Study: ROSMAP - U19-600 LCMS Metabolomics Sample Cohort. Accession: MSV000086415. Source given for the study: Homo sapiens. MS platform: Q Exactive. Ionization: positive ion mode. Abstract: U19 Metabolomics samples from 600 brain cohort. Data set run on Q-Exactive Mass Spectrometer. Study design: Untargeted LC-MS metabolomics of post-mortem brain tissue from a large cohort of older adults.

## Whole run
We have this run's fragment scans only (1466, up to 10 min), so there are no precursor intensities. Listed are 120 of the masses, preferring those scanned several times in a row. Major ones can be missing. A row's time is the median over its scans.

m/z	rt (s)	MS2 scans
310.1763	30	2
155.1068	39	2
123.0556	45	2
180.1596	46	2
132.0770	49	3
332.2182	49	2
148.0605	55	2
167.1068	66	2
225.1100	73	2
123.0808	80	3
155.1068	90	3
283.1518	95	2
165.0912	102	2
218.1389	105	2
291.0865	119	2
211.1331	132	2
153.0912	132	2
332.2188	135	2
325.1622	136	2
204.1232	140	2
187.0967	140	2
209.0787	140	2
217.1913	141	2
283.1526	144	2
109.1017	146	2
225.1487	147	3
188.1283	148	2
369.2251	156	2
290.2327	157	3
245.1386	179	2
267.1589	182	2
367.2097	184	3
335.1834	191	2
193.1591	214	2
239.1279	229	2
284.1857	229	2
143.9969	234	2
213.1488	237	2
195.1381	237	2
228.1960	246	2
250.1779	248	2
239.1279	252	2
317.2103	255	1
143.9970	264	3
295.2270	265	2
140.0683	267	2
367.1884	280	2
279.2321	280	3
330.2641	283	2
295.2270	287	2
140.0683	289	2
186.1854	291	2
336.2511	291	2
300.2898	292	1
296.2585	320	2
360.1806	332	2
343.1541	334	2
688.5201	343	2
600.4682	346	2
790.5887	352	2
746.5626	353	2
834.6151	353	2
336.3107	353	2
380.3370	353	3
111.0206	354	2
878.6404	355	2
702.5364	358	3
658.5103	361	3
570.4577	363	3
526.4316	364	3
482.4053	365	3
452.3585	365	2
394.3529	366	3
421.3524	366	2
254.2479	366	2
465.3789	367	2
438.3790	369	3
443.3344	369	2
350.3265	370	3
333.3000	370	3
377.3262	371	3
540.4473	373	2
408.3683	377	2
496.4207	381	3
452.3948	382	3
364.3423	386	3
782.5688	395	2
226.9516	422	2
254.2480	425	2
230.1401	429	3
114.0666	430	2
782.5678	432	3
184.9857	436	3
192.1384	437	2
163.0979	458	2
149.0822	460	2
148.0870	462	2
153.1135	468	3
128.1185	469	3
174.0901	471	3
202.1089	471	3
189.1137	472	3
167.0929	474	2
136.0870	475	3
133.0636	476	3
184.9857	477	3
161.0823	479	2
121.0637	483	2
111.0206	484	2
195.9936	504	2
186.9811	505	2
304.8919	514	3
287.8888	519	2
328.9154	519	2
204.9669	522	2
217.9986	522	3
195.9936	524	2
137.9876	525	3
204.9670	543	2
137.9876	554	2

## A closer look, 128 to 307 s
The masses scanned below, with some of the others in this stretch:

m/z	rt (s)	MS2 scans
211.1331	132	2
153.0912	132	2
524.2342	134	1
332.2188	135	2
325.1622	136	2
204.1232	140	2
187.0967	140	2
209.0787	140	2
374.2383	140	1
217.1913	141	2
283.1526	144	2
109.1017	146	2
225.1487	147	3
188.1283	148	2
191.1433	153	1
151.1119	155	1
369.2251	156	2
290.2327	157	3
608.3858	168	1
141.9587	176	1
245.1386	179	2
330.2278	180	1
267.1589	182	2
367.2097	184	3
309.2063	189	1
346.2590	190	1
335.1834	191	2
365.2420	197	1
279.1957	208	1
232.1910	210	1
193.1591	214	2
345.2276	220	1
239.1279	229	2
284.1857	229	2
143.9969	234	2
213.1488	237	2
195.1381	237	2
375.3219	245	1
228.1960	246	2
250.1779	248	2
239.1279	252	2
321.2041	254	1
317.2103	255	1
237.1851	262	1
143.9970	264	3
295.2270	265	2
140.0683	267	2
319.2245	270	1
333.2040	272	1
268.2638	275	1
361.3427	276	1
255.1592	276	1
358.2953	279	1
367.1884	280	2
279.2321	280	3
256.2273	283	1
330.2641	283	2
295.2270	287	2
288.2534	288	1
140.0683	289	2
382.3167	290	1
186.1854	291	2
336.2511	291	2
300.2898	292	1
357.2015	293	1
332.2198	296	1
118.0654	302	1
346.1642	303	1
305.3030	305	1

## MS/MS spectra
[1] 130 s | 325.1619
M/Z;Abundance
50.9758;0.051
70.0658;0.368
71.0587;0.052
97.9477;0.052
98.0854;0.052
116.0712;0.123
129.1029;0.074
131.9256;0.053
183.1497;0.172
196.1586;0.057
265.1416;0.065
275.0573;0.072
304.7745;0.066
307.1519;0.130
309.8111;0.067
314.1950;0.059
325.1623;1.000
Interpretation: Neutral losses: H2O to 307.1519, C2H4O2 to 265.1416. Small ions: 129.1029 C6H13N2O+, 116.0712 C5H10NO2+.

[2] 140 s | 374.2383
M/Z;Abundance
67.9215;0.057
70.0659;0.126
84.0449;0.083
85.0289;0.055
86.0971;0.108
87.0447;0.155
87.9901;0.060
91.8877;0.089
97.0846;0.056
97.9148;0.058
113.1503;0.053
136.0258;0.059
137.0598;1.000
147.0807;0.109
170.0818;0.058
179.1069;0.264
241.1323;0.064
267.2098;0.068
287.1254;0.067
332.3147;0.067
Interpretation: Small ions: 170.0818 C8H12NO3+, 147.0807 C10H11O+, 87.0447 C4H7O2+, 86.0971 C5H12N+, 84.0449 C4H6NO+.

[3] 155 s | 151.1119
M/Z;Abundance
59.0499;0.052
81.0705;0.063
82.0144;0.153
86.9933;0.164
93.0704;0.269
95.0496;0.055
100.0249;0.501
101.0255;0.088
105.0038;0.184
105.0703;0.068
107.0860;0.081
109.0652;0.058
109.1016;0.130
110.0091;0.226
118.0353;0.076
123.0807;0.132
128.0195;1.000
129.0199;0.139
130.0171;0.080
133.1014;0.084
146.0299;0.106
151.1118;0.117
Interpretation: Ion formula C10H15O+; adduct and structure open. Some main peaks are unassigned, so the spectrum may be mixed.

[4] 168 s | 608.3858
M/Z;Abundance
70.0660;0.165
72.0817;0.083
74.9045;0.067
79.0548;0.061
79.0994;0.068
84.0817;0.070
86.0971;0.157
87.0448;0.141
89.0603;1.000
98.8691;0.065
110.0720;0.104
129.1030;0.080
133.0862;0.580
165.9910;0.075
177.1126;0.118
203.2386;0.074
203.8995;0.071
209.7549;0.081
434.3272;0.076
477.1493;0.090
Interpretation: [M+NH4]+ of C26H54O14, probably HO-PEG13-OH, OCCOCCOCCOCCOCCOCCOCCOCCOCCOCCOCCOCCOCCO. Class: Organooxygen compounds.
Chance of each structure for C26H54O14 [M+NH4]+: 82% HO-PEG13-OH, OCCOCCOCCOCCOCCOCCOCCOCCOCCOCCOCCOCCOCCO | 18% something else

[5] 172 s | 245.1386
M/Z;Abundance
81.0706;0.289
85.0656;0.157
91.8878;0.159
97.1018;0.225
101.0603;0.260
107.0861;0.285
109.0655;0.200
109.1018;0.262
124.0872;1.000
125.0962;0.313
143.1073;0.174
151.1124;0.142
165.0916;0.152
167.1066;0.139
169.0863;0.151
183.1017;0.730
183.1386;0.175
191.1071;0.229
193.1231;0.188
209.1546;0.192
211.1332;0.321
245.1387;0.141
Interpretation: Neutral losses: 3 H2O to 191.1071. Small ions: 125.0962 C8H13O+, 124.0872 C6H10N3+, 109.1018 C8H13+, 107.0861 C8H11+, 101.0603 C5H9O2+.

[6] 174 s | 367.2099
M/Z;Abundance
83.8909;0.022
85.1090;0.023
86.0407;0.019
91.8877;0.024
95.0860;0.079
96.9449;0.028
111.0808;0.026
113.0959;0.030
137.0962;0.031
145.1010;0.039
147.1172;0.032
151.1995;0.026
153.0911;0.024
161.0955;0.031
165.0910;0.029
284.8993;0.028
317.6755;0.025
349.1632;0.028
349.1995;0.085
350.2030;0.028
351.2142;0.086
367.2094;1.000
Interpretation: Best ion formula, uncertain: C18H32NaO6+. This scan alone may not settle the call.

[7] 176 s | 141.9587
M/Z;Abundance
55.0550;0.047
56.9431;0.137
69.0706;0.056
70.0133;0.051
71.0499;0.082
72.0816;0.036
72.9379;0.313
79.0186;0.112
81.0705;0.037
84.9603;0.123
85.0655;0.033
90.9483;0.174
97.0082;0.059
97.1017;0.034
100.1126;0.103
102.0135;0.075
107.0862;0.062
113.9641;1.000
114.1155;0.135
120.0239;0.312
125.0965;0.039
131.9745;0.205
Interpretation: Reads as inorganic or metal-containing ion.

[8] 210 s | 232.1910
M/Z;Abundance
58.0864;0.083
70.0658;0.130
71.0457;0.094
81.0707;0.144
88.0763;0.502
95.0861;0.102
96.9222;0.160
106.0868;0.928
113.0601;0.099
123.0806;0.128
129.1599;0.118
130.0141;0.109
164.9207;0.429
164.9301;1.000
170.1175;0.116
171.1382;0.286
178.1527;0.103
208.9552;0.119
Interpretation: C12H26NO3+; most likely C12H25NO3 as [M+H]+. No structure assigned.
Chance of each structure for C12H25NO3 [M+H]+: 39% N,N-bis(2-hydroxyethyl)octanamide, CCCCCCCC(=O)N(CCO)CCO | 61% something else

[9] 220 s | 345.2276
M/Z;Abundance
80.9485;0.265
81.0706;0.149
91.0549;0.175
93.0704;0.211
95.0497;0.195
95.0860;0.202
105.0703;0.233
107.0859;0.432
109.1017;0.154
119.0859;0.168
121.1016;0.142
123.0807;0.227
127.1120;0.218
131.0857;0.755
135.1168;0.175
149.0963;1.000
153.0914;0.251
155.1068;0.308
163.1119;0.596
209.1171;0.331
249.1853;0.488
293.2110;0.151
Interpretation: Fragments: 149.0963 C10H13O+, 131.0857 C10H11+. Best ion formula, uncertain: C18H33O6+.

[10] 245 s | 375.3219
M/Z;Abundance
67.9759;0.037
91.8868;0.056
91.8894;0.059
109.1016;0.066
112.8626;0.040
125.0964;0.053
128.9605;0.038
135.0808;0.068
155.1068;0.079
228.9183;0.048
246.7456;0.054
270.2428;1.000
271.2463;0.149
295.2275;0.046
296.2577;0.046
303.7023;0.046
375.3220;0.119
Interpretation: Small ions: 155.1068 C9H15O2+, 135.0808 C9H11O+, 125.0964 C8H13O+, 109.1016 C8H13+.

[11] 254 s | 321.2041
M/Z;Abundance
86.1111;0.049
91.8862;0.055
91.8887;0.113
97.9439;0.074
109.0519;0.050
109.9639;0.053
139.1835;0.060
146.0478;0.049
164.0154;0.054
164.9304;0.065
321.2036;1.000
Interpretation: Ion formula C17H30NaO4+; adduct and structure open. Another ion of the same compound would help confirm this.

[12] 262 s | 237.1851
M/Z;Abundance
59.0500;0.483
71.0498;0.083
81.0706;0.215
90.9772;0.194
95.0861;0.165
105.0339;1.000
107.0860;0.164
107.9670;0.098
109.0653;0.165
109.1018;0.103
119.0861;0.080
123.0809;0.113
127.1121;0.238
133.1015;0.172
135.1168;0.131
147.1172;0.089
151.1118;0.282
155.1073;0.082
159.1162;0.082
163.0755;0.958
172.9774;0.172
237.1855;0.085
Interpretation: C15H25O2+; most likely C15H24O2 as [M+H]+. No structure assigned.

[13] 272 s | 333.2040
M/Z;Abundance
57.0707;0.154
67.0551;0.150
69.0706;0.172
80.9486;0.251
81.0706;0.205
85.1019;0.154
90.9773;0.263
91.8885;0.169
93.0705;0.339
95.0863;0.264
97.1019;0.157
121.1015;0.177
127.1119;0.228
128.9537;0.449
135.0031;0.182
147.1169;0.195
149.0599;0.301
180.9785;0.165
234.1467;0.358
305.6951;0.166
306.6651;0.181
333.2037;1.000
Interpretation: Ion formula C18H30NaO4+; adduct and structure open. Another ion of the same compound would help confirm this.

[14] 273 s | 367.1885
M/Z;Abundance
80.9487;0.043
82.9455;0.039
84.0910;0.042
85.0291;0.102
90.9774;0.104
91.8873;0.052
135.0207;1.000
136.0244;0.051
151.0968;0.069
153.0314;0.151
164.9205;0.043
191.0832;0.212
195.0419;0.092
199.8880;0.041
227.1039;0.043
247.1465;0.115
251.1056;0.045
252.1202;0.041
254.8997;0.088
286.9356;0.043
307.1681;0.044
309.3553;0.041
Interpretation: Best ion formula, uncertain: C18H32KO5+. Another ion of the same compound would help confirm this.

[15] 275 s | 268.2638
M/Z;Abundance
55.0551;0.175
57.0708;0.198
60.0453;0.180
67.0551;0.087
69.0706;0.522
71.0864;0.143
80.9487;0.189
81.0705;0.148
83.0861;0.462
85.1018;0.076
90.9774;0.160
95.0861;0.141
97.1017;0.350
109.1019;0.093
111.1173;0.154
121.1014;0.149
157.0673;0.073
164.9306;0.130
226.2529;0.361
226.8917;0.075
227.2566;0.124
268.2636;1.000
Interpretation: C17H34NO+; most likely C17H33NO as [M+H]+. No structure assigned.

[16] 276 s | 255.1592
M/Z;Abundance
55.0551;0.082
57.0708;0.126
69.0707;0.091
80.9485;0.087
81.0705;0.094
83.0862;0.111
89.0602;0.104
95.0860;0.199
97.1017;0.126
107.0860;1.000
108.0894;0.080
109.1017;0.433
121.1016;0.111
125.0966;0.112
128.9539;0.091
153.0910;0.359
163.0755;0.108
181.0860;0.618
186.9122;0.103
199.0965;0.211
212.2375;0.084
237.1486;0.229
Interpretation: Assigned ions: 181.0860 C10H13O3+, 109.1017 C8H13+, 107.0860 C8H11+. C14H23O4+; most likely C14H22O4 as [M+H]+. No structure assigned.
Chance of each structure for C14H22O4 [M+H]+: 5% CCCCOC(=O)C1CC(C)=C(C)CC1C(=O)O | 5% CC(C)COC(=O)C12CCC(C)(C(=O)O1)C2(C)C | 3% CC1=C(C)CC(C(=O)OCC(C)C)C(C(=O)O)C1 | 3% CCCCOC(=O)C12CCC(C)(C(=O)O1)C2(C)C (in silico) | 84% something else

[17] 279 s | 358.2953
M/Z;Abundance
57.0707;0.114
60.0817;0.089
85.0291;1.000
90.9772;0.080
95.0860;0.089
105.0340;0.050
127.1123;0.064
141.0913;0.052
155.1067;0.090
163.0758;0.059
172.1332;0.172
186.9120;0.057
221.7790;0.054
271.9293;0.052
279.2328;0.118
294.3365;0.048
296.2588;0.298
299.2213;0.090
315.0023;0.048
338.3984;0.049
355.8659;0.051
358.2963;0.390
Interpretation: Fragments: 296.2588 C18H34NO2+, 279.2328 C18H31O2+, 172.1332 C9H18NO2+, 155.1067 C9H15O2+, 85.0291 C4H5O2+, 57.0707 C4H9+. Lipid: CAR 13:0 (C20H39NO4, [M+H]+).

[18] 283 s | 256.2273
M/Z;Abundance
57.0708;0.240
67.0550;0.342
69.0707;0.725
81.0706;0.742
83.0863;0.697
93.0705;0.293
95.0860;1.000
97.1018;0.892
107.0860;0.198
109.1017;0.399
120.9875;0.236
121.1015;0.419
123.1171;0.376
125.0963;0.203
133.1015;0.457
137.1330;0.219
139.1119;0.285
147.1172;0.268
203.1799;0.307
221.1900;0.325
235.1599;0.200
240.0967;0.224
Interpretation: Ion formula C15H30NO2+; adduct and structure open.

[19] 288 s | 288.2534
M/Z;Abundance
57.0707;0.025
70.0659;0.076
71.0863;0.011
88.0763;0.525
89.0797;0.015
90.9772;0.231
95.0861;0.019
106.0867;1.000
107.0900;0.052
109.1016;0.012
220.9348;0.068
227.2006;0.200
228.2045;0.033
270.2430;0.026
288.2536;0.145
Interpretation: Assigned product ions: 227.2006 C14H27O2+, 106.0867 C4H12NO2+, 88.0763 C4H10NO+. [M+H]+, C16H33NO3, CCCCCCCCCCCC(=O)N(CCO)CCO, Lauryl diethanolamide [level 2] Chain, branch and double-bond positions are not determined. Belongs to Lipids and lipid-like molecules > Fatty Acyls.

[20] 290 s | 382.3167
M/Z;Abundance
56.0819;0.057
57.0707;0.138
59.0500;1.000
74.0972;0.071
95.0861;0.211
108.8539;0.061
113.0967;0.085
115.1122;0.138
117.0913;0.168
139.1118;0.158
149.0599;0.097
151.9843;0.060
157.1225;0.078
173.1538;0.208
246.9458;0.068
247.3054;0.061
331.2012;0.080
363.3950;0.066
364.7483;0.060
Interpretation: C19H44NO6+; most likely C19H40O6 as [M+NH4]+. No structure assigned. Class: Organooxygen compounds.
Chance of each structure for C19H40O6 [M+NH4]+: 16% 5,8,11,14-tetramethyl-4,7,10,13,16-pentaoxaicosan-2-ol, CCCCOCC(C)OCC(C)OCC(C)OCC(C)OCC(C)O | 14% CCCCOC(C)COC(C)COC(C)COC(C)COC(C)CO | 4% CC(C)COC(C)COC(C)COC(C)COC(C)COC(C)CO | 66% something else

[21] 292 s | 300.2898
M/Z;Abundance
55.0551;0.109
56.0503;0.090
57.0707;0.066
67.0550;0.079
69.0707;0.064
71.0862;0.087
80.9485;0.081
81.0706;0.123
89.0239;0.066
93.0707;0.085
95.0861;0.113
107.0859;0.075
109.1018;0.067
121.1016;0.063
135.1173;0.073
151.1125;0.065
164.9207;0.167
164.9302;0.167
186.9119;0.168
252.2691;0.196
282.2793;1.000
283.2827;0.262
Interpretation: Fragment formulas: 282.2793 C18H36NO+, 252.2691 C17H34N+. Ion formula C18H38NO2+; adduct and structure open.

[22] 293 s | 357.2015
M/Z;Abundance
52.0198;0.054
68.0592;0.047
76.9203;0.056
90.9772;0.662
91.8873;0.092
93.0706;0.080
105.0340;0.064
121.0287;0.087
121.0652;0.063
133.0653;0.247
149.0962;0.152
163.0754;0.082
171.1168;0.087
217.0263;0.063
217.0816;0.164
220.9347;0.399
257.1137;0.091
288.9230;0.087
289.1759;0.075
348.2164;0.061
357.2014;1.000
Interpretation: Small ions: 149.0962 C10H13O+, 121.0652 C8H9O+, 93.0706 C7H9+.

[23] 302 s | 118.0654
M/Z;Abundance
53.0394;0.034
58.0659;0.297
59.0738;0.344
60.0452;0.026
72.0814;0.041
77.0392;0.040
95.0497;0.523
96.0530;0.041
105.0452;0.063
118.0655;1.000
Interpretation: Ion formula C8H8N+; adduct and structure open.

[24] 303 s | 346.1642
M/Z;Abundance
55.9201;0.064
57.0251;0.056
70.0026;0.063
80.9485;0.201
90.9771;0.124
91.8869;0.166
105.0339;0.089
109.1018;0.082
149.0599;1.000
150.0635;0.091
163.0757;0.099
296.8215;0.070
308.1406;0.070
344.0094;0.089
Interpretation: Fragments: 163.0757 C10H11O2+, 149.0599 C9H9O2+, 109.1018 C8H13+, 105.0339 C7H5O+. C19H24NO5+; most likely C19H20O5 as [M+NH4]+. No structure assigned.
Chance of each structure for C19H20O5 [M+NH4]+: 29% 3-(2-benzoyloxyethoxy)propyl benzoate, O=C(OCCCOCCOC(=O)c1ccccc1)c1ccccc1 | 20% 2-(2-benzoyloxypropoxy)ethyl benzoate, CC(COCCOC(=O)c1ccccc1)OC(=O)c1ccccc1 | 6% 2-(1-benzoyloxypropan-2-yloxy)ethyl benzoate, CC(COC(=O)c1ccccc1)OCCOC(=O)c1ccccc1 | 45% something else

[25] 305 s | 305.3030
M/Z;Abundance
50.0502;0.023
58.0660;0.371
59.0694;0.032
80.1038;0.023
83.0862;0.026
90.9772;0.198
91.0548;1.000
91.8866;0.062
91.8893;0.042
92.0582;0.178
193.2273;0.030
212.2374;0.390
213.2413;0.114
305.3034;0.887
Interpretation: C21H38N+; most likely C21H38N as [M]+. No structure assigned. Class: Benzene and substituted derivatives. What was isolated is the M+1 isotope of that ion.

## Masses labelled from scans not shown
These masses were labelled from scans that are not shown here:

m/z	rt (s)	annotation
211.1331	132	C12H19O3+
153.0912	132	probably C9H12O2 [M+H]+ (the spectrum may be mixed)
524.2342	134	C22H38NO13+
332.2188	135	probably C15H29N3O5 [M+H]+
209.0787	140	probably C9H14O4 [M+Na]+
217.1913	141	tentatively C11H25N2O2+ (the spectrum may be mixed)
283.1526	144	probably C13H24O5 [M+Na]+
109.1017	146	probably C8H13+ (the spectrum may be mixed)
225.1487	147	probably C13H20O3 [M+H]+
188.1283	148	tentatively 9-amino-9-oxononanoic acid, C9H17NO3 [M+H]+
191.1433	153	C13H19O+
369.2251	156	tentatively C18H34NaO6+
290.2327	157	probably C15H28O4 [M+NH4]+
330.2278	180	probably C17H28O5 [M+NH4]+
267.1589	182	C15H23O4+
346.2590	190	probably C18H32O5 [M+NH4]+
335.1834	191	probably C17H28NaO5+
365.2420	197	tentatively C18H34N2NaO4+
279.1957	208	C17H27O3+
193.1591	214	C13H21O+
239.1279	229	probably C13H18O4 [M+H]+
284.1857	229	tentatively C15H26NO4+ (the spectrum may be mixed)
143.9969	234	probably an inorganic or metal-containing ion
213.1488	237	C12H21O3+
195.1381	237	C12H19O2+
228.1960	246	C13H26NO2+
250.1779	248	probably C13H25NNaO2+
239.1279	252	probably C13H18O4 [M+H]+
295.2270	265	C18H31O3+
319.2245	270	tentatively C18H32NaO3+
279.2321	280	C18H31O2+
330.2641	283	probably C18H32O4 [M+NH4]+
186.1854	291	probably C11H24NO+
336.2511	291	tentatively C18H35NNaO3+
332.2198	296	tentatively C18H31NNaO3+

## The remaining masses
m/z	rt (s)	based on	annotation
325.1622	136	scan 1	not assigned
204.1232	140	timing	probably [M+NH4]+ of the molecule that gives 209.0787 (C9H14O4)
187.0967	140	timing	probably [M+H]+ of the molecule that gives 209.0787 (C9H14O4)
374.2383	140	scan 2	not assigned
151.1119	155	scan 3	probably C10H15O+ (the spectrum may be mixed)
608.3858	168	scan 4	likely HO-PEG13-OH, C26H54O14 [M+NH4]+, usually a lab contaminant
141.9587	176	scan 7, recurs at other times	probably an inorganic or metal-containing ion (perhaps background, or a peak's tail)
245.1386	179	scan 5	not assigned
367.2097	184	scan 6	tentatively C18H32NaO6+
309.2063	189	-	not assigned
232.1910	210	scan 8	probably C12H25NO3 [M+H]+
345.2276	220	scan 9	tentatively C18H33O6+
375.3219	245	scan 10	not assigned
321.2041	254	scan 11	probably C17H30NaO4+
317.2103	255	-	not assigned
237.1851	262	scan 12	probably C15H24O2 [M+H]+
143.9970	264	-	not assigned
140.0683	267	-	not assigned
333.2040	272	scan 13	probably C18H30NaO4+
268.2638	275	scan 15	probably C17H33NO [M+H]+
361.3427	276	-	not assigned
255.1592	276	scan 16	probably C14H22O4 [M+H]+
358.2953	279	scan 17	CAR 13:0, C20H39NO4 [M+H]+
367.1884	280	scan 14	tentatively C18H32KO5+
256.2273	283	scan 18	C15H30NO2+
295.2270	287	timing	probably [M+H-H2O]+ of the molecule that gives 330.2641 (C18H32O4)
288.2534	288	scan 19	putatively Lauryl diethanolamide or an isomer, C16H33NO3 [M+H]+, usually a lab contaminant
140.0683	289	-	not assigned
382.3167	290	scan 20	probably C19H40O6 [M+NH4]+
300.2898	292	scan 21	C18H38NO2+
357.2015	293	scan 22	not assigned
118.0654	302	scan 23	probably C8H8N+
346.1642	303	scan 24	probably C19H20O5 [M+NH4]+
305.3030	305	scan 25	perhaps an isotope peak of C21H38N+

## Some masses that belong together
- At 140 s, 3 masses probably come from one molecule, C9H14O4: 209.0787 [M+Na]+, 187.0967 [M+H]+ and 204.1232 [M+NH4]+.
- At 283 s, 2 masses probably come from one molecule, C18H32O4: 330.2641 [M+NH4]+ and 295.2270 [M+H-H2O]+.